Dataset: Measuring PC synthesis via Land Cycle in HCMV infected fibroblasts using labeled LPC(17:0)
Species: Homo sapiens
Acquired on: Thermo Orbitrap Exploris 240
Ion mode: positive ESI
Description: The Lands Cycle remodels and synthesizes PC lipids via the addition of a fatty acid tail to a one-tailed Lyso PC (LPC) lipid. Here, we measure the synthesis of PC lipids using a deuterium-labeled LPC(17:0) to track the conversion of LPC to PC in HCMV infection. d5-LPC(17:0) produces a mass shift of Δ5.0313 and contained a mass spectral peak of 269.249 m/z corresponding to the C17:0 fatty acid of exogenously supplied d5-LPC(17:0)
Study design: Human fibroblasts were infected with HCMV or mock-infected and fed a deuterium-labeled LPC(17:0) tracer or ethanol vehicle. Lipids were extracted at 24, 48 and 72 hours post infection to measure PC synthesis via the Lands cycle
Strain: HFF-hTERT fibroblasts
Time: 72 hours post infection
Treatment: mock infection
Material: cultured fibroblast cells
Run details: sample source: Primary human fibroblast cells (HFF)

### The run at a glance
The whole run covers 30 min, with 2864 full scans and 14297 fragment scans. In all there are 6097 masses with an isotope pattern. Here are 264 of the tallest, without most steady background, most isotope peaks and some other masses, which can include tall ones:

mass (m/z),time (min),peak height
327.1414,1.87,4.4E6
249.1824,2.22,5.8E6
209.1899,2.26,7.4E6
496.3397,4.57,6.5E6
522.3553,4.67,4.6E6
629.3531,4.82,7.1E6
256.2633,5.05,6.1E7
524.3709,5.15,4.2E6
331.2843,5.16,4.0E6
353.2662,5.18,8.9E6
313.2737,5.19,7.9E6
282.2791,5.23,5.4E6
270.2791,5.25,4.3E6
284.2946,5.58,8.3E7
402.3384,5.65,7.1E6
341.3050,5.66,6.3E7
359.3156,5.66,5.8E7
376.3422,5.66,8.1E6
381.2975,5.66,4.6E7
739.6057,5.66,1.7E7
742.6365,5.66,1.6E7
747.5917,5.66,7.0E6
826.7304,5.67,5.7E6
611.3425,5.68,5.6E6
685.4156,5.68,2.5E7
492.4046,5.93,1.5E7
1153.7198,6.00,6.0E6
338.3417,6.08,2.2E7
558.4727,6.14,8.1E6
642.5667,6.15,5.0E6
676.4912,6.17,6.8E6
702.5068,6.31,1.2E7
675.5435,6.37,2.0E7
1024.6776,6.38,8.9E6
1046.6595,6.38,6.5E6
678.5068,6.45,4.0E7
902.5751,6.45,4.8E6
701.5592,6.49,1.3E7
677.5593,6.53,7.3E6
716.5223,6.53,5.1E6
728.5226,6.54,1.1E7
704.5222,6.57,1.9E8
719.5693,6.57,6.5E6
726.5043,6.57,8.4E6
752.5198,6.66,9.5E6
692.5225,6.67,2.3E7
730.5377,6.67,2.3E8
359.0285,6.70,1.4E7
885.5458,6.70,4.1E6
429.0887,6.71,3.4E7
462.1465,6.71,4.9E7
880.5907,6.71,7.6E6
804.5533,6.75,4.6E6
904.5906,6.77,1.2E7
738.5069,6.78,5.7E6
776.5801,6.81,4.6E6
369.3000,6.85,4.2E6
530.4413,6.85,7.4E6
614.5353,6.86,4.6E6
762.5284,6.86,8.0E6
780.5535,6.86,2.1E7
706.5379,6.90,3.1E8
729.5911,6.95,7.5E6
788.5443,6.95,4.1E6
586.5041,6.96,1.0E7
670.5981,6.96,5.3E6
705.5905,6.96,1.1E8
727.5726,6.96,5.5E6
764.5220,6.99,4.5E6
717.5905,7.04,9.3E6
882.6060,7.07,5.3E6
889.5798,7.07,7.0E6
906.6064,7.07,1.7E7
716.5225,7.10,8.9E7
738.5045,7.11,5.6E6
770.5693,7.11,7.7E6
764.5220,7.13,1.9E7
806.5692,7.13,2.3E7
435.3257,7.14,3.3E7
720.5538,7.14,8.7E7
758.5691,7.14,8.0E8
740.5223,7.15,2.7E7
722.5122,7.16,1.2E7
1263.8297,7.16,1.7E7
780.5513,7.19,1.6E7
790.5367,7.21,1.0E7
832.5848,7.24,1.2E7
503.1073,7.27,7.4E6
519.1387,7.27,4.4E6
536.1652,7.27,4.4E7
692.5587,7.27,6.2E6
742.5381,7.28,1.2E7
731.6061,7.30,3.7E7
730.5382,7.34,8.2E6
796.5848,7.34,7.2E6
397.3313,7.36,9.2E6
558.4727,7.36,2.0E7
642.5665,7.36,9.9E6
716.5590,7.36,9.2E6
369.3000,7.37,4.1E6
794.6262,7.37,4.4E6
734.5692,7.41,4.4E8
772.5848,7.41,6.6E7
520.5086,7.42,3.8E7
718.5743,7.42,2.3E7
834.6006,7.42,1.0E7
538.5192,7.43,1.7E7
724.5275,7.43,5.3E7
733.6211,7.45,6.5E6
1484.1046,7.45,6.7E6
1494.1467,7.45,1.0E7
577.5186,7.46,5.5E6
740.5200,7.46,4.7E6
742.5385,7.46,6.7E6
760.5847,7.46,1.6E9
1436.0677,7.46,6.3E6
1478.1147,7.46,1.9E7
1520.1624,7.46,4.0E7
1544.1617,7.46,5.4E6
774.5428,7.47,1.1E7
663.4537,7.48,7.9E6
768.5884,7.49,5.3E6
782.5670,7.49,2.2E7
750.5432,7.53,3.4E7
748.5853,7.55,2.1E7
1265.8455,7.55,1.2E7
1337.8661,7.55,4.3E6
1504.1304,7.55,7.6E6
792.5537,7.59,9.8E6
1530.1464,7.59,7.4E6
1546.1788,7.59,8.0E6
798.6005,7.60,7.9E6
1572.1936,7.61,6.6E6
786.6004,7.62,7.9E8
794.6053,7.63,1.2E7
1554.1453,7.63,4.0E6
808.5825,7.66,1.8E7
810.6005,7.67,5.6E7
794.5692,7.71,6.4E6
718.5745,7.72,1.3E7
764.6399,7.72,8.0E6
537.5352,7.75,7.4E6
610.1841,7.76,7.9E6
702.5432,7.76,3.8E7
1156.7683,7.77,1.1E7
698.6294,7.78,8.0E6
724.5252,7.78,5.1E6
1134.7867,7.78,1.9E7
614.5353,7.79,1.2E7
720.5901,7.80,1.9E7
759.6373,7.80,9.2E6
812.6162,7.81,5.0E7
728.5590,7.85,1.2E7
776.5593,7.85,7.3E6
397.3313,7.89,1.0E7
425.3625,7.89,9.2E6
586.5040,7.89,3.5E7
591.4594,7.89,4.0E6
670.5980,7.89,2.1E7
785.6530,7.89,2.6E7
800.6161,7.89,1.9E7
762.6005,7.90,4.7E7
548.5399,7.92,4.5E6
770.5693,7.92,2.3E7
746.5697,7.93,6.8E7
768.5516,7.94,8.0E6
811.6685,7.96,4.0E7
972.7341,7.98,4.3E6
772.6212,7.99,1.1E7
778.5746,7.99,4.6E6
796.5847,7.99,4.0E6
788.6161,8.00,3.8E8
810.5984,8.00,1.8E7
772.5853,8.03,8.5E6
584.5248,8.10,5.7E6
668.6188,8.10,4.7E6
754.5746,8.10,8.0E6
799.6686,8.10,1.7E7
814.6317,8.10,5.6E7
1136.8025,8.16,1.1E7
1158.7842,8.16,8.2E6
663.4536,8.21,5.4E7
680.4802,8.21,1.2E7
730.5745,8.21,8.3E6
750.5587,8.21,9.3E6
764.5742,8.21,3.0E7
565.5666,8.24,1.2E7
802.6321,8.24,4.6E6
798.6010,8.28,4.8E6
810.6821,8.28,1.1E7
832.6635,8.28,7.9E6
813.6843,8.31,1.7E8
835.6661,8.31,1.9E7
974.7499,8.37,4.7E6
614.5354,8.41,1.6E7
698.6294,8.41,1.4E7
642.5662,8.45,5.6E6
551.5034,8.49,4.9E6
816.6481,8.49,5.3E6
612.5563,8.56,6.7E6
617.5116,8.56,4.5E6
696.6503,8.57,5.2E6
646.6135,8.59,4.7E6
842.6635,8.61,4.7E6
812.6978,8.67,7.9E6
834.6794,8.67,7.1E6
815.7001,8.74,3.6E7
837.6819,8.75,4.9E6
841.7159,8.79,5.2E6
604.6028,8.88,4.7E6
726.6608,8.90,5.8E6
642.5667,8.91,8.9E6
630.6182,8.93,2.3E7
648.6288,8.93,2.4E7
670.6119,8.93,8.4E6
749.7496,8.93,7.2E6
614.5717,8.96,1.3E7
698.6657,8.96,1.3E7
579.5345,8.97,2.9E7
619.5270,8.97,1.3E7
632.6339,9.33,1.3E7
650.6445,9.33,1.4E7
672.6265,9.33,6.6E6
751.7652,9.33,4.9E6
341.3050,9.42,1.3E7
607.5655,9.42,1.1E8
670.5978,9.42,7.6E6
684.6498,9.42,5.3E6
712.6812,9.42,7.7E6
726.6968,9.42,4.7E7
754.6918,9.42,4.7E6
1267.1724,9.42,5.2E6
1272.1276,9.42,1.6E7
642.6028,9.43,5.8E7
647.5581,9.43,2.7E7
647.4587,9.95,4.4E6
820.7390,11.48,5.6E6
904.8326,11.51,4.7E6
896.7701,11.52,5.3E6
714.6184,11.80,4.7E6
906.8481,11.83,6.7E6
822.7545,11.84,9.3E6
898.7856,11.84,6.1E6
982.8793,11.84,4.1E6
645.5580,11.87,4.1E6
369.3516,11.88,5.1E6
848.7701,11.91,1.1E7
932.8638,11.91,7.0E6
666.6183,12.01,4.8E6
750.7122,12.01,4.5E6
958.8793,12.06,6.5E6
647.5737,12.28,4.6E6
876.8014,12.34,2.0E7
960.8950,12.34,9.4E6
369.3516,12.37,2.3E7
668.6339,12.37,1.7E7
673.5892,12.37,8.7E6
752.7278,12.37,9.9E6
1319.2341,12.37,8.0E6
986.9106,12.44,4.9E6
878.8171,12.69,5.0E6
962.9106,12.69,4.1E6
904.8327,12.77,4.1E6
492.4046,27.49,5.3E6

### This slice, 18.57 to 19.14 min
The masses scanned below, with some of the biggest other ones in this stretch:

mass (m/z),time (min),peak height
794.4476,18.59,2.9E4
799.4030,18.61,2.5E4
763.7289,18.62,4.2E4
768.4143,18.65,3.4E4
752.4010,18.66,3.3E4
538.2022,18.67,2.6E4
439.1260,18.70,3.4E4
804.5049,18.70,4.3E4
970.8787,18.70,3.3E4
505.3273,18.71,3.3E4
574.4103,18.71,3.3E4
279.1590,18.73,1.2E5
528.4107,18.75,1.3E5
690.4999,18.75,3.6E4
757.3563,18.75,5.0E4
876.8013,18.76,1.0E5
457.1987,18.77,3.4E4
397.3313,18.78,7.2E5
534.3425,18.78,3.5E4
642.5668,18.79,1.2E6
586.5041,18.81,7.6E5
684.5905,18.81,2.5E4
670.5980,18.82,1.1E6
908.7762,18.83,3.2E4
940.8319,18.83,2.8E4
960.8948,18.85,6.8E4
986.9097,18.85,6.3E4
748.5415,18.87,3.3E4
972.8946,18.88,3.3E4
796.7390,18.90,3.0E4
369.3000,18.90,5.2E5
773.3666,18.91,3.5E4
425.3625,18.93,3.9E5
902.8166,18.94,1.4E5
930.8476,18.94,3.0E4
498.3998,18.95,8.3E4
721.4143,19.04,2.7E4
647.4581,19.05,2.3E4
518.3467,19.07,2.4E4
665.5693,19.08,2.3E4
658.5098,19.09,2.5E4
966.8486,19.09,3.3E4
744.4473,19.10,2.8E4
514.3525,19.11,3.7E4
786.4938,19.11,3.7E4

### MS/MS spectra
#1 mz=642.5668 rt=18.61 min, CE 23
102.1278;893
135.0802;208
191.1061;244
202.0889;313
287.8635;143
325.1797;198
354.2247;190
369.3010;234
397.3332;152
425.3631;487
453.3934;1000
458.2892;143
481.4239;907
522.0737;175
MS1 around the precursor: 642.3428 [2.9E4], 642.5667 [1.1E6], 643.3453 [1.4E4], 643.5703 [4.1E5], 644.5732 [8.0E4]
Ion formula C38H76NO6+; adduct and structure open. Likely class: Glycerolipids.
Annotated peaks: 135.0802 C9H11O+ | 191.1061 C12H15O2+ | 425.3631 C26H49O4+ | 453.3934 C28H53O4+ | 481.4239 C30H57O4+

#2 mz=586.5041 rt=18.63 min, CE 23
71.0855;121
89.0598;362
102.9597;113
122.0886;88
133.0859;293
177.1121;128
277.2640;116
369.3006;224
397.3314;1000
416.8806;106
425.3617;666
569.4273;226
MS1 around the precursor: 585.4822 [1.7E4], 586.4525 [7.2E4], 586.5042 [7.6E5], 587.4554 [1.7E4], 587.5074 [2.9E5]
Ion formula probably C34H68NO6+.
Annotated peaks: 71.0855 C5H11+ | 369.3006 C22H41O4+ | 397.3314 C24H45O4+ | 425.3617 C26H49O4+

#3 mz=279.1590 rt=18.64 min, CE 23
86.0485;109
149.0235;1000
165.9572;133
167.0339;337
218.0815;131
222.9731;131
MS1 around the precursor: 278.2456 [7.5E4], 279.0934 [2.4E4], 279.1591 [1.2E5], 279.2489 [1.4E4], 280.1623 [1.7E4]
Ion C16H23O4+, likely [M+H]+ of C16H22O4; structure open. Likely class: Benzene and substituted derivatives.
Annotated peaks: 149.0235 C8H5O3+ | 167.0339 C8H7O4+

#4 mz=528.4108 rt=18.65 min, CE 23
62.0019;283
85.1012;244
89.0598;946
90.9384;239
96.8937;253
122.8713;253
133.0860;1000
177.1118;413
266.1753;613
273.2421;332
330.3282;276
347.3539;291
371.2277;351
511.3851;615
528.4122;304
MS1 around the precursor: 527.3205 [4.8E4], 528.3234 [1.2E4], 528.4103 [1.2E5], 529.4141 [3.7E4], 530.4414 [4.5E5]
Ion formula C26H58NO9+; adduct and structure open. Likely class: Organooxygen compounds.
Annotated peaks: 85.1012 C6H13+ | 89.0598 C4H9O2+ | 133.0860 C6H13O3+ | 177.1118 C8H17O4+ | 266.1753 C15H24NO3+ | 273.2421 C16H33O3+ | 330.3282 C24H42+• | 371.2277 C16H35O9+ | 511.3851 C26H55O9+ | 528.4122 precursor

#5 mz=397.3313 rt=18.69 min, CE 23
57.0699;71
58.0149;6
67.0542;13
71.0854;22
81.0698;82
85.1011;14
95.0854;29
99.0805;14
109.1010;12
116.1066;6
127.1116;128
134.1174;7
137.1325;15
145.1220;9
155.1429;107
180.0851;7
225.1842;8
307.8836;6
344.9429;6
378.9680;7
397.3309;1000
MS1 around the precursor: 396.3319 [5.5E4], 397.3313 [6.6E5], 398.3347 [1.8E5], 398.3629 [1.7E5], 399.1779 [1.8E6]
Ion formula C24H45O4+; adduct and structure open. Likely class: Fatty Acyls.
Annotated peaks: 57.0699 C4H9+ | 67.0542 C5H7+ | 71.0854 C5H11+ | 81.0698 C6H9+ | 85.1011 C6H13+ | 95.0854 C7H11+ | 99.0805 C6H11O+ | 109.1010 C8H13+ | 127.1116 C8H15O+ | 137.1325 C10H17+ | 145.1220 C8H17O2+ | 155.1429 C10H19O+ | 225.1842 C14H25O2+ | 397.3309 precursor
Structure candidates for C24H46O5 [M+H-H2O]+, most likely first: 0.18 [2-(hydroxymethyl)-2-(octanoyloxymethyl)butyl] decanoate, CCCCCCCCCC(=O)OCC(CC)(CO)COC(=O)CCCCCCC | 0.82 something else

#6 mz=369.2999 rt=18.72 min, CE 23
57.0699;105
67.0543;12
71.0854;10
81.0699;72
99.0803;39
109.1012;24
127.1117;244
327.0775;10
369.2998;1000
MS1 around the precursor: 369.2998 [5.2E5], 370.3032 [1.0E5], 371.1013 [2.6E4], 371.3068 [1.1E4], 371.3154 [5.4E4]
Ion formula C22H41O4+; adduct and structure open. Likely class: Fatty Acyls. Possibly formed in the source.
Annotated peaks: 57.0699 C4H9+ | 67.0543 C5H7+ | 71.0854 C5H11+ | 81.0699 C6H9+ | 99.0803 C6H11O+ | 109.1012 C8H13+ | 127.1117 C8H15O+ | 369.2998 precursor

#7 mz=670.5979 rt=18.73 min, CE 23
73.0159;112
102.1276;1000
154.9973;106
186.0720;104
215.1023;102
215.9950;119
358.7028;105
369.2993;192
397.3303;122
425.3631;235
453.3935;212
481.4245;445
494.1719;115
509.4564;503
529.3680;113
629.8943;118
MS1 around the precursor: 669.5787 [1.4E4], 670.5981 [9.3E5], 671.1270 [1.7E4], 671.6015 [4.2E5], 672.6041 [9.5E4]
Ion formula C40H80NO6+; adduct and structure open. Likely class: Glycerolipids.
Annotated peaks: 369.2993 C22H41O4+ | 397.3303 C24H45O4+ | 425.3631 C26H49O4+ | 453.3935 C28H53O4+ | 481.4245 C30H57O4+ | 509.4564 C32H61O4+

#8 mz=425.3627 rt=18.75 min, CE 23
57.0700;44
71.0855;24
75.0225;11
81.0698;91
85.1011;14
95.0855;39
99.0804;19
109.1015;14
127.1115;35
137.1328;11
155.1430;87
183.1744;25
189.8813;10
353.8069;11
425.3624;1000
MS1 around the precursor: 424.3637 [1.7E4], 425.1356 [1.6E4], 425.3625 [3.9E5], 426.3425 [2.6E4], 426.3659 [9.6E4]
Ion formula C26H49O4+; adduct and structure open. Possibly formed in the source.
Annotated peaks: 57.0700 C4H9+ | 71.0855 C5H11+ | 81.0698 C6H9+ | 85.1011 C6H13+ | 95.0855 C7H11+ | 99.0804 C6H11O+ | 109.1015 C8H13+ | 127.1115 C8H15O+ | 137.1328 C10H17+ | 155.1430 C10H19O+ | 183.1744 C12H23O+ | 425.3624 precursor

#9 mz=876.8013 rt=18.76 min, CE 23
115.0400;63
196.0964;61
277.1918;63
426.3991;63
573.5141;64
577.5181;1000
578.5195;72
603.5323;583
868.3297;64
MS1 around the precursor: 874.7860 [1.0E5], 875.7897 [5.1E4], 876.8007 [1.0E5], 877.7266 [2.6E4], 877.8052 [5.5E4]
Level 3: TG 52:2 | C55H102O6 | [M+NH4]+. Sum composition; the individual chains are not resolved.
Annotated peaks: 196.0964 C10H14NO3+ | 577.5181 C37H69O4+

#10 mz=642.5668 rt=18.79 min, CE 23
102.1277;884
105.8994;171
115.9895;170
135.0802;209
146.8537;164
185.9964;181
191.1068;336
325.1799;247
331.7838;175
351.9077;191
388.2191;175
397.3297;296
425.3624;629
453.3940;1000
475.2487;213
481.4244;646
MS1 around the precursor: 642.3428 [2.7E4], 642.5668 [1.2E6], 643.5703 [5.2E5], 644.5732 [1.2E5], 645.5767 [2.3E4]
Ion formula C38H76NO6+; adduct and structure open. Likely class: Glycerolipids.
Annotated peaks: 135.0802 C9H11O+ | 191.1068 C12H15O2+ | 425.3624 C26H49O4+ | 453.3940 C28H53O4+ | 481.4244 C30H57O4+

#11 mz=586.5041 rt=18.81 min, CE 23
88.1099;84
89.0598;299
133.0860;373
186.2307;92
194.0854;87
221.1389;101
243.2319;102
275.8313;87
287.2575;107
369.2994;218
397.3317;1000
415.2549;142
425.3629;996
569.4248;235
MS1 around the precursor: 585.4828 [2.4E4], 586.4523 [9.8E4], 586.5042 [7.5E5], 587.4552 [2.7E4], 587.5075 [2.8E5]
Ion formula probably C34H68NO6+.
Annotated peaks: 243.2319 C15H31O2+ | 287.2575 C17H35O3+ | 369.2994 C22H41O4+ | 397.3317 C24H45O4+ | 425.3629 C26H49O4+

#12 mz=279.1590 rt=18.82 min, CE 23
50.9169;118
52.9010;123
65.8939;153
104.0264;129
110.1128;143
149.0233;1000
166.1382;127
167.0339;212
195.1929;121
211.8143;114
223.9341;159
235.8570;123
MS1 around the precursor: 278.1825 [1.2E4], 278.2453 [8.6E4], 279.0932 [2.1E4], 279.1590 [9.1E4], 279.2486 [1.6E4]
Ion formula C16H23O4+; adduct and structure open. Likely class: Benzene and substituted derivatives.
Annotated peaks: 104.0264 C7H4O+• | 149.0233 C8H5O3+ | 167.0339 C8H7O4+
Structure candidates for C16H22O4 [M+H]+, most likely first: 0.13 Dibutyl phthalate, CCCCOC(=O)c1ccccc1C(=O)OCCCC | 0.06 Diisobutyl phthalate, CC(C)COC(=O)c1ccccc1C(=O)OCC(C)C | 0.06 Octyl hydrogen phthalate, CCCCCCCCOC(=O)c1ccccc1C(=O)O | 0.75 something else

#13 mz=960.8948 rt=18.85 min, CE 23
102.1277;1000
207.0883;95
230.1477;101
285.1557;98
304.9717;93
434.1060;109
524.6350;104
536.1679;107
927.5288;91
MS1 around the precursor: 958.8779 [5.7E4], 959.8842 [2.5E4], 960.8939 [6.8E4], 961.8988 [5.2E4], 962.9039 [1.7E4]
Ion formula probably C61H118NO6+. This scan alone may not settle the call.

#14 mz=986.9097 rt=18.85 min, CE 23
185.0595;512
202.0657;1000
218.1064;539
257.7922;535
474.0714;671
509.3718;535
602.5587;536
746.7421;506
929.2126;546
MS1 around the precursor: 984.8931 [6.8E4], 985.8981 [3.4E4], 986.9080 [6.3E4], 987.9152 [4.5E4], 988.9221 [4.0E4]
Ion formula probably C63H120NO6+.

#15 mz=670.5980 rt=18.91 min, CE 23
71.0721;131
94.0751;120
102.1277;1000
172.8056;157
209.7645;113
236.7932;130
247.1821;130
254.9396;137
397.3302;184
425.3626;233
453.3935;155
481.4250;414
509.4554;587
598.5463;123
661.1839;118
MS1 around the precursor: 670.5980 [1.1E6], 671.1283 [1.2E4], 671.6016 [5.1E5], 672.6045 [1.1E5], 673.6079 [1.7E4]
Ion formula C40H80NO6+; adduct and structure open. Likely class: Glycerolipids.
Annotated peaks: 397.3302 C24H45O4+ | 425.3626 C26H49O4+ | 453.3935 C28H53O4+ | 481.4250 C30H57O4+ | 509.4554 C32H61O4+

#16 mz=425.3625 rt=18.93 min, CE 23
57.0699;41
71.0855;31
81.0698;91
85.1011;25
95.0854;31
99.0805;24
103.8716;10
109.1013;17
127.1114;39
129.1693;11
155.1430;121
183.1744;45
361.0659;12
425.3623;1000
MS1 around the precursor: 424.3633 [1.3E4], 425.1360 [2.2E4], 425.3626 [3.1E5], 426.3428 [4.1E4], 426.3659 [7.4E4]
Ion formula C26H49O4+; adduct and structure open. Possibly formed in the source.
Annotated peaks: 57.0699 C4H9+ | 71.0855 C5H11+ | 81.0698 C6H9+ | 85.1011 C6H13+ | 95.0854 C7H11+ | 99.0805 C6H11O+ | 109.1013 C8H13+ | 127.1114 C8H15O+ | 155.1430 C10H19O+ | 183.1744 C12H23O+ | 425.3623 precursor

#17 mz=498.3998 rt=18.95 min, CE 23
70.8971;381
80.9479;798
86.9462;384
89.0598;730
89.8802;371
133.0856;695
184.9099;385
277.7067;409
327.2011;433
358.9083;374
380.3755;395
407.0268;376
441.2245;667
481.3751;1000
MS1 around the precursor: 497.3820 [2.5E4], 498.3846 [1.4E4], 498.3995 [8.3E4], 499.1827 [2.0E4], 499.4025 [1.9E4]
Ion formula C25H56NO8+; adduct and structure open. This scan alone may not settle the call.

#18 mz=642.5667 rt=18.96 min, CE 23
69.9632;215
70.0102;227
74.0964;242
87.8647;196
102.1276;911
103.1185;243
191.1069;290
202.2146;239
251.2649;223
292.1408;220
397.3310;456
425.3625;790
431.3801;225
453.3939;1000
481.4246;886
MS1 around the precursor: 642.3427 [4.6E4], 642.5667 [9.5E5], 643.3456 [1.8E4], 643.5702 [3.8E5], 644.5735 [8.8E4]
Ion formula C38H76NO6+; adduct and structure open. Likely class: Glycerolipids.
Annotated peaks: 191.1069 C12H15O2+ | 397.3310 C24H45O4+ | 425.3625 C26H49O4+ | 453.3939 C28H53O4+ | 481.4246 C30H57O4+

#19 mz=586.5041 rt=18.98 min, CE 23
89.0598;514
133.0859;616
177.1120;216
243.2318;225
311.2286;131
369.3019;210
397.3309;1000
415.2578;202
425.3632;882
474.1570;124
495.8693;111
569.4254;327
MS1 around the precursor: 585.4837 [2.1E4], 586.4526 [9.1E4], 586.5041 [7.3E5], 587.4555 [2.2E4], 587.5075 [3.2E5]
Ion formula probably C34H68NO6+.
Annotated peaks: 243.2318 C15H31O2+ | 397.3309 C24H45O4+ | 425.3632 C26H49O4+

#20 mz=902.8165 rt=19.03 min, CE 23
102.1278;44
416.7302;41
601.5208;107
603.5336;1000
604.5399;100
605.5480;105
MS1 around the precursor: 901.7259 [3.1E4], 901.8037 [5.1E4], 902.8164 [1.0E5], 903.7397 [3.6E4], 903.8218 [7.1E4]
Level 3: TG 54:3 | C57H104O6 | [M+NH4]+.
Annotated peaks: 102.1278 C6H16N+ | 603.5336 C39H71O4+

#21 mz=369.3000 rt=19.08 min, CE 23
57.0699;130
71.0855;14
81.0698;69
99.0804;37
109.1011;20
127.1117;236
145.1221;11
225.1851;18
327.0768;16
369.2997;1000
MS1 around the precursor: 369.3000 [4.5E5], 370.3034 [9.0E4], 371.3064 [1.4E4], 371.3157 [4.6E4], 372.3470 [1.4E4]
Ion formula C22H41O4+; adduct and structure open. Likely class: Fatty Acyls.
Annotated peaks: 57.0699 C4H9+ | 71.0855 C5H11+ | 81.0698 C6H9+ | 99.0804 C6H11O+ | 109.1011 C8H13+ | 127.1117 C8H15O+ | 145.1221 C8H17O2+ | 225.1851 C14H25O2+ | 369.2997 precursor

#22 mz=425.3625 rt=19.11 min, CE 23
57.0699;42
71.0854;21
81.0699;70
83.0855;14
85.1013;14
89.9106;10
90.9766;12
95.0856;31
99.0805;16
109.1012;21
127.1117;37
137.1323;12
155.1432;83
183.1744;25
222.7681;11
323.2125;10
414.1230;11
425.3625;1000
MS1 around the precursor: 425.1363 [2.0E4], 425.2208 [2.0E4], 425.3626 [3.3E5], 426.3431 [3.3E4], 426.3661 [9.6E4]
Ion formula C26H49O4+; adduct and structure open. Possibly formed in the source.
Annotated peaks: 57.0699 C4H9+ | 71.0854 C5H11+ | 81.0699 C6H9+ | 83.0855 C6H11+ | 85.1013 C6H13+ | 95.0856 C7H11+ | 99.0805 C6H11O+ | 109.1012 C8H13+ | 127.1117 C8H15O+ | 137.1323 C10H17+ | 155.1432 C10H19O+ | 183.1744 C12H23O+ | 425.3625 precursor

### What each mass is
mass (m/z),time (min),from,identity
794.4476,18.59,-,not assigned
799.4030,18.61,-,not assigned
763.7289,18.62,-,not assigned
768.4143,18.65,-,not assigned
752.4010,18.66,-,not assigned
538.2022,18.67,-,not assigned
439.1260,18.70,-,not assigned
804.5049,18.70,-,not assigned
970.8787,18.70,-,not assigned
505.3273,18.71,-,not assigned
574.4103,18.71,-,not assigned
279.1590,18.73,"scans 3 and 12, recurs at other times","probably C16H22O4 [M+H]+ (perhaps background, or a peak's tail)"
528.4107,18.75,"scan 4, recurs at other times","C26H58NO9+ (perhaps background, or a peak's tail)"
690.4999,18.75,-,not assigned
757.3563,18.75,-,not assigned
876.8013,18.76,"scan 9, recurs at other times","TG 52:2, C55H102O6 [M+NH4]+ (perhaps background, or a peak's tail)"
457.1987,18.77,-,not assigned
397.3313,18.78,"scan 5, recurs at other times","C24H45O4+ (perhaps background, or a peak's tail)"
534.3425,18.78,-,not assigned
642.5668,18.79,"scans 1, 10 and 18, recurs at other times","C38H76NO6+ (perhaps background, or a peak's tail)"
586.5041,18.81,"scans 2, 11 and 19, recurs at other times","tentatively C34H68NO6+ (perhaps background, or a peak's tail)"
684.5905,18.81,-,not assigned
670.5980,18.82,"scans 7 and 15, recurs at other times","C40H80NO6+ (perhaps background, or a peak's tail)"
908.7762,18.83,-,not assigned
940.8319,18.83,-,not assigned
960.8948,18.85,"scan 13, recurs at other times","tentatively C61H118NO6+ (perhaps background, or a peak's tail)"
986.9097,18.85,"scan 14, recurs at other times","tentatively C63H120NO6+ (perhaps background, or a peak's tail)"
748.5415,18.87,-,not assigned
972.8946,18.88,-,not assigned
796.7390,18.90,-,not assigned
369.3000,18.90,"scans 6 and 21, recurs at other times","C22H41O4+ (perhaps background, or a peak's tail)"
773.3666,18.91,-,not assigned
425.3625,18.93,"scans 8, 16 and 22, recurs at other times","C26H49O4+ (perhaps background, or a peak's tail)"
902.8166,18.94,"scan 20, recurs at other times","TG 54:3, C57H104O6 [M+NH4]+ (perhaps background, or a peak's tail)"
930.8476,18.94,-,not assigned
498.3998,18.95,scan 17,probably C25H56NO8+
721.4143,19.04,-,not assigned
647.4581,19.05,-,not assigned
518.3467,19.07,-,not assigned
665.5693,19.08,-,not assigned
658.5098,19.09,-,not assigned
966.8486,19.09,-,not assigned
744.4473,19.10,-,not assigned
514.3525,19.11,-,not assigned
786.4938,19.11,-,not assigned